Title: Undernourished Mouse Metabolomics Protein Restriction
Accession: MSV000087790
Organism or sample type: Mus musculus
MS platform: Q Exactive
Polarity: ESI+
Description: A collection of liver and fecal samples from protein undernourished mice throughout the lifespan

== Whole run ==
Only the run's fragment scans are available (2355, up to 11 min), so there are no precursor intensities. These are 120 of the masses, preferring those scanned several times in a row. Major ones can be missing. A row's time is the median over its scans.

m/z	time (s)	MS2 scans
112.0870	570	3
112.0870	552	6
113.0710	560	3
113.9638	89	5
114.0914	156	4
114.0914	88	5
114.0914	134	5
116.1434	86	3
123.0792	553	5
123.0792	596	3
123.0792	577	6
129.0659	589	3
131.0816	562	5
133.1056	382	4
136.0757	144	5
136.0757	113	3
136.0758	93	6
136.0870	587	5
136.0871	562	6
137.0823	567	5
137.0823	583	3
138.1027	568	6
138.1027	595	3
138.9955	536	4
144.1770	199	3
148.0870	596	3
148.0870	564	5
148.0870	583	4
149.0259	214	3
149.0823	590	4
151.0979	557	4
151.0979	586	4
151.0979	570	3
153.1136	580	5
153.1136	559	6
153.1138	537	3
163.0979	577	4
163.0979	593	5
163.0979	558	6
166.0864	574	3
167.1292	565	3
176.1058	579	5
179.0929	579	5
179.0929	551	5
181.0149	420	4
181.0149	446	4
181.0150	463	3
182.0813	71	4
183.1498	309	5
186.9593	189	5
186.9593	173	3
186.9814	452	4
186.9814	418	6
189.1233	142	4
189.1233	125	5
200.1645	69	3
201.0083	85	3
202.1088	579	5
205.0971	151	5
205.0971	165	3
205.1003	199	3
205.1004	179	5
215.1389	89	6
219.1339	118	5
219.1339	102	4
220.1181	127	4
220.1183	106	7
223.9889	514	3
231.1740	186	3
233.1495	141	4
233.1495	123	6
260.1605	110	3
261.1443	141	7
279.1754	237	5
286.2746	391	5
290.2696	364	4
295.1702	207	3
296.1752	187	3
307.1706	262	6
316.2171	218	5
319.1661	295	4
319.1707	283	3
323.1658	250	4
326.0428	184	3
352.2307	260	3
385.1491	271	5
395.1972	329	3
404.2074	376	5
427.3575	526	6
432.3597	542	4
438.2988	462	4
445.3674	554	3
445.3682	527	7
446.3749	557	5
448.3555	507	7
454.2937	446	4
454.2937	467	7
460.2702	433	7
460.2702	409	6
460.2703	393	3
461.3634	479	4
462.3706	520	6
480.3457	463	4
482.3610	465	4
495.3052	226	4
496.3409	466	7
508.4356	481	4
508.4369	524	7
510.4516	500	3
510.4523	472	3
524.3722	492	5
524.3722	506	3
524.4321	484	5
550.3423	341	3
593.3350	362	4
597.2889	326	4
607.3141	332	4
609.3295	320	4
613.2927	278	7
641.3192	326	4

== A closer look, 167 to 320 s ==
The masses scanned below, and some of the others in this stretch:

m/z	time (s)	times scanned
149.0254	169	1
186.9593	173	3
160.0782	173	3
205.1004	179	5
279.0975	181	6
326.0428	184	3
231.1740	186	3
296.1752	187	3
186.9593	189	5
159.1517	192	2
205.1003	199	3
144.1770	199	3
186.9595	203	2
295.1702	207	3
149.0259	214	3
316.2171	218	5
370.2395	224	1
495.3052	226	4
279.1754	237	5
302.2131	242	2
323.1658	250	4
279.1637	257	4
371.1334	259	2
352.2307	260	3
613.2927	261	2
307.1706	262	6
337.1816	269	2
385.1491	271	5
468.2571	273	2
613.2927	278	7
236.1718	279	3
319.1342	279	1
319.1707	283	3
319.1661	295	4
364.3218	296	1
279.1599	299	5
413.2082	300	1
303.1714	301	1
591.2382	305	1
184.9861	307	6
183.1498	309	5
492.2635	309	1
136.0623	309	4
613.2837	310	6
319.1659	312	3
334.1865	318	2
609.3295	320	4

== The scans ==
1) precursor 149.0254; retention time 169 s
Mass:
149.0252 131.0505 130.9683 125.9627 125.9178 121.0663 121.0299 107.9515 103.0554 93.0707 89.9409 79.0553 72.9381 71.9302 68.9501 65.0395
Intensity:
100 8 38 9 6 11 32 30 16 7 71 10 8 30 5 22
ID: Neutral losses: CO to 121.0299.

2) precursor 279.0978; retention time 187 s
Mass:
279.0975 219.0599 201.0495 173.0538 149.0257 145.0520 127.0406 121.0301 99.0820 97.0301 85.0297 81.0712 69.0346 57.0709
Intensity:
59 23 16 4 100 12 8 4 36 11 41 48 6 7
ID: Best ion formula, uncertain: C13H15N2O5+. This spectrum alone may not be enough to confirm it.

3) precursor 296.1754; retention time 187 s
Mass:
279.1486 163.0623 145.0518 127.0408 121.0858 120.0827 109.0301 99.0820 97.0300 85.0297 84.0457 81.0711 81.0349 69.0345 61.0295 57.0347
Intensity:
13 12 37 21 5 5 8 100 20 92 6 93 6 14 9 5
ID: Neutral losses: NH3 to 279.1486. By mass alone: 121.0858 C5H13O3+.

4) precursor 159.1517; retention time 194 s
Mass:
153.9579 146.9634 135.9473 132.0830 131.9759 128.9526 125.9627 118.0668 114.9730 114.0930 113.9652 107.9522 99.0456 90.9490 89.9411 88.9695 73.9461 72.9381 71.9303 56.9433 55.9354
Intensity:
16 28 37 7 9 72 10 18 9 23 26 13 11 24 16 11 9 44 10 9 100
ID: Likely inorganic or metal-containing ion. Estimated probability 0.80.

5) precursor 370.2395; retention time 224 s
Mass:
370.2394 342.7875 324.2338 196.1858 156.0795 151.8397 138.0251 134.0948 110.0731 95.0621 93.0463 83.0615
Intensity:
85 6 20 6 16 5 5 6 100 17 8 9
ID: Neutral losses: CH2O2 to 324.2338. Candidate ion formulas, none certain: C23H32NO3+ 0.42.

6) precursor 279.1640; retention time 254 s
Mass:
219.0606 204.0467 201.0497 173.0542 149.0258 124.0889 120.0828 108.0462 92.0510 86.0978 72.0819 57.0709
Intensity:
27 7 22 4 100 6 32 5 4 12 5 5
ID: Best ion formula, uncertain: C12H24NO6+. The selected precursor is its M+1 isotope peak.

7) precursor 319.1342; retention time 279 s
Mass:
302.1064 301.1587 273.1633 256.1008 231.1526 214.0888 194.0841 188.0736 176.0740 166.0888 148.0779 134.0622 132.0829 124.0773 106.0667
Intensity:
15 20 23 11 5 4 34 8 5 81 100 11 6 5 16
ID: Neutral losses: NH3 to 302.1064.

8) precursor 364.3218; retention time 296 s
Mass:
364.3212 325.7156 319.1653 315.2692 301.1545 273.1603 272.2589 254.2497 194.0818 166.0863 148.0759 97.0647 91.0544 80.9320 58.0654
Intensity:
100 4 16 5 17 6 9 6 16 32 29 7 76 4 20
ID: The ion is C23H42NO2+. Estimated probability 0.93. Class: Benzene and substituted derivatives.
Annotated peaks: m/z 58.0654 C3H8N+; m/z 91.0544 C7H7+; m/z 97.0647 C6H9O+; m/z 148.0759 C9H10NO+; m/z 166.0863 C9H12NO2+; m/z 272.2589 C16H34NO2+ (C7H8 lost); m/z 315.2692 C22H35O+; m/z 364.3212 C23H42NO2+ (precursor)

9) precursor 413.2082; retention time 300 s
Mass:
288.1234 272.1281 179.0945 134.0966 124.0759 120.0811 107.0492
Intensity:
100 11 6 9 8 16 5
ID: Best ion formula, uncertain: C23H29N2O5+. A better scan would help confirm this. Estimated probability 0.69.
Annotated peaks: m/z 107.0492 C7H7O+; m/z 120.0811 C8H10N+; m/z 124.0759 C7H10NO+; m/z 134.0966 C9H12N+; m/z 272.1281 C16H18NO3+; m/z 288.1234 C16H18NO4+

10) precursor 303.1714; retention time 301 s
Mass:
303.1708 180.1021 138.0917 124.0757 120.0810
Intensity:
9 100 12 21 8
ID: Best ion formula, uncertain: C17H23N2O3+. Estimated probability 0.53.
Annotated peaks: m/z 120.0810 C8H10N+; m/z 124.0757 C7H10NO+; m/z 138.0917 C8H12NO+; m/z 180.1021 C10H14NO2+; m/z 303.1708 C17H23N2O3+ (precursor)

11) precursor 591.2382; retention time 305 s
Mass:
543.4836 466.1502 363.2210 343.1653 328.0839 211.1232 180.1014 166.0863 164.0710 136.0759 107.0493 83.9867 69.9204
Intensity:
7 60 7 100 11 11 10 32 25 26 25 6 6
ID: By mass alone: 136.0759 C8H10NO+, 107.0493 C7H7O+. Commonly read as 136.0759 (tyrosine immonium), though other structures fit.

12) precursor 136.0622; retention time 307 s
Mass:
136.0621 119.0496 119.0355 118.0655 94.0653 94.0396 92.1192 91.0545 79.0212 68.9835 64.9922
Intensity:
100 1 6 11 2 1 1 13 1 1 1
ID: The ion is C5H6N5+.

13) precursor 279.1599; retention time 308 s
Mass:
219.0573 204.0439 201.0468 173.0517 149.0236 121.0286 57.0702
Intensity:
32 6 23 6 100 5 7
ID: Likely Dibutyl phthalate, CCCCOC(=O)c1ccccc1C(=O)OCCCC or a close isomer (C16H22O4, [M+H]+). Estimated probability 0.72. Class: Benzene and substituted derivatives. A better scan would help confirm this.
Annotated peaks: m/z 57.0702 C4H9+; m/z 121.0286 C7H5O2+; m/z 149.0236 C8H5O3+

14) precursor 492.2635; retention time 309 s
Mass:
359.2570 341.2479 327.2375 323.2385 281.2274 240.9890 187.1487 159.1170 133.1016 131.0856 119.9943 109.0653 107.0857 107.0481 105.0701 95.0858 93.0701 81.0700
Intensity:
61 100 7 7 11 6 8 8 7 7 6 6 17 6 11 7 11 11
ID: Best ion formula, uncertain: C23H42NO8S+. A better scan would help confirm this.

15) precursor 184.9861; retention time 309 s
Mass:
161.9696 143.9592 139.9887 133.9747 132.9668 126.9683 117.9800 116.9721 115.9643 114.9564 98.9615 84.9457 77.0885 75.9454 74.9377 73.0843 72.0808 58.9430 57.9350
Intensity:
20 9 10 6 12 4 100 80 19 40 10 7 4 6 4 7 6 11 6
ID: Likely inorganic or metal-containing ion. Estimated probability 0.80.

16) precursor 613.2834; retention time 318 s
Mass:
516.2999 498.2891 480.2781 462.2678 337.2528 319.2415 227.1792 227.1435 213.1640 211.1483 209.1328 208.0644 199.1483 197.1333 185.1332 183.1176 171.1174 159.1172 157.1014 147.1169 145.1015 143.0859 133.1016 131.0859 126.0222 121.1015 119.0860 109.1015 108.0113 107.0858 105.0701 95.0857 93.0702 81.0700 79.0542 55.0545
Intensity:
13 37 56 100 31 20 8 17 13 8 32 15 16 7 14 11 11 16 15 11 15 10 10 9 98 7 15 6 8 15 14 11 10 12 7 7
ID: [M+NH4]+ of C26H45NO10S2; a weak lead is 3-Sulfocholyltaurine, CC(CCC(=O)NCCS(=O)(=O)O)C1CCC2C3C(O)CC4CC(OS(=O)(=O)O)CCC4(C)C3CC(O)C12C or something close to it. Estimated probability 0.52. Class: Steroids and steroid derivatives.
Annotated peaks: m/z 55.0545 C4H7+; m/z 79.0542 C6H7+; m/z 81.0700 C6H9+; m/z 93.0702 C7H9+; m/z 95.0857 C7H11+; m/z 105.0701 C8H9+; m/z 107.0858 C8H11+; m/z 108.0113 C2H6NO2S+; m/z 109.1015 C8H13+; m/z 119.0860 C9H11+; m/z 121.1015 C9H13+; m/z 126.0222 C2H8NO3S+; m/z 131.0859 C10H11+; m/z 133.1016 C10H13+; m/z 143.0859 C11H11+; m/z 145.1015 C11H13+; m/z 147.1169 C11H15+; m/z 157.1014 C12H13+; m/z 159.1172 C12H15+; m/z 171.1174 C13H15+; m/z 183.1176 C14H15+; m/z 185.1332 C14H17+; m/z 197.1333 C15H17+; m/z 199.1483 C15H19+; m/z 208.0644 C7H14NO4S+; m/z 211.1483 C16H19+; m/z 213.1640 C16H21+; m/z 227.1435 C16H19O+; m/z 227.1792 C17H23+; m/z 462.2678 C22H40NO9+; m/z 516.2999 C26H46NO7S+ (H3NO3S lost)
Ranked candidates for C26H45NO10S2 [M+NH4]+: 26% 3-Sulfocholyltaurine, CC(CCC(=O)NCCS(=O)(=O)O)C1CCC2C3C(O)CC4CC(OS(=O)(=O)O)CCC4(C)C3CC(O)C12C; 16% CC(CCC(=O)NCCS(=O)(=O)O)C1CCC2C3C(OS(=O)(=O)O)CC4CC(O)CCC4(C)C3CC(O)C12C; 58% not listed

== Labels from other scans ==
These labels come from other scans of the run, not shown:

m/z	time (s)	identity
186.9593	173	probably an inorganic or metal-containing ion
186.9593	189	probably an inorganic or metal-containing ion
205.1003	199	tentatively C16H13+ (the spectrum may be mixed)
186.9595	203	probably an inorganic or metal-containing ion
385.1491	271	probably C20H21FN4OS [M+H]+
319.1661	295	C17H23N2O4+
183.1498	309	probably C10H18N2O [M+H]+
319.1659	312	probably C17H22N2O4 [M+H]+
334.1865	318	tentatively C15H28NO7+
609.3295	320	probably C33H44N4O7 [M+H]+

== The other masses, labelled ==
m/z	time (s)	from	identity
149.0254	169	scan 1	unassigned
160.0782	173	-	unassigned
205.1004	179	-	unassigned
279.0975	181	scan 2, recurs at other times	tentatively C13H15N2O5+ (perhaps background, or a peak's tail)
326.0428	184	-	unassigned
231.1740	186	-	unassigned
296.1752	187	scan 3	unassigned
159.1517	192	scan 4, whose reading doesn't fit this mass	unassigned
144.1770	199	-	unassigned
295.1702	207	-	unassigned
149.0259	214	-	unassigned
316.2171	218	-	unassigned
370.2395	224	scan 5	unassigned
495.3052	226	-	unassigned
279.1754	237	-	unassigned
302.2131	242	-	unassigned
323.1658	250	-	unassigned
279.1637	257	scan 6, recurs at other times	perhaps an isotope peak of C12H24NO6+ (perhaps background, or a peak's tail)
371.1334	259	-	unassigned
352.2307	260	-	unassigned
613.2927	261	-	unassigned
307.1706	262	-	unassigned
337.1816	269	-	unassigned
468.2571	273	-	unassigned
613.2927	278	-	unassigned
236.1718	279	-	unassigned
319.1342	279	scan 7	unassigned
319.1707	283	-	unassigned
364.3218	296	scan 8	C23H42NO2+
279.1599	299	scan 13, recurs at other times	likely Dibutyl phthalate or an isomer, C16H22O4 [M+H]+, usually a lab contaminant (perhaps background, or a peak's tail)
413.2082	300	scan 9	tentatively C23H29N2O5+
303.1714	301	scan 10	tentatively C17H23N2O3+
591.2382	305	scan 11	unassigned
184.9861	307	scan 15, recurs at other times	probably an inorganic or metal-containing ion (perhaps background, or a peak's tail)
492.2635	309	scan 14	tentatively C23H42NO8S+
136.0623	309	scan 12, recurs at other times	probably C5H6N5+ (perhaps background, or a peak's tail)
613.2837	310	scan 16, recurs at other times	tentatively 3-Sulfocholyltaurine or an isomer, C26H45NO10S2 [M+NH4]+ (perhaps background, or a peak's tail)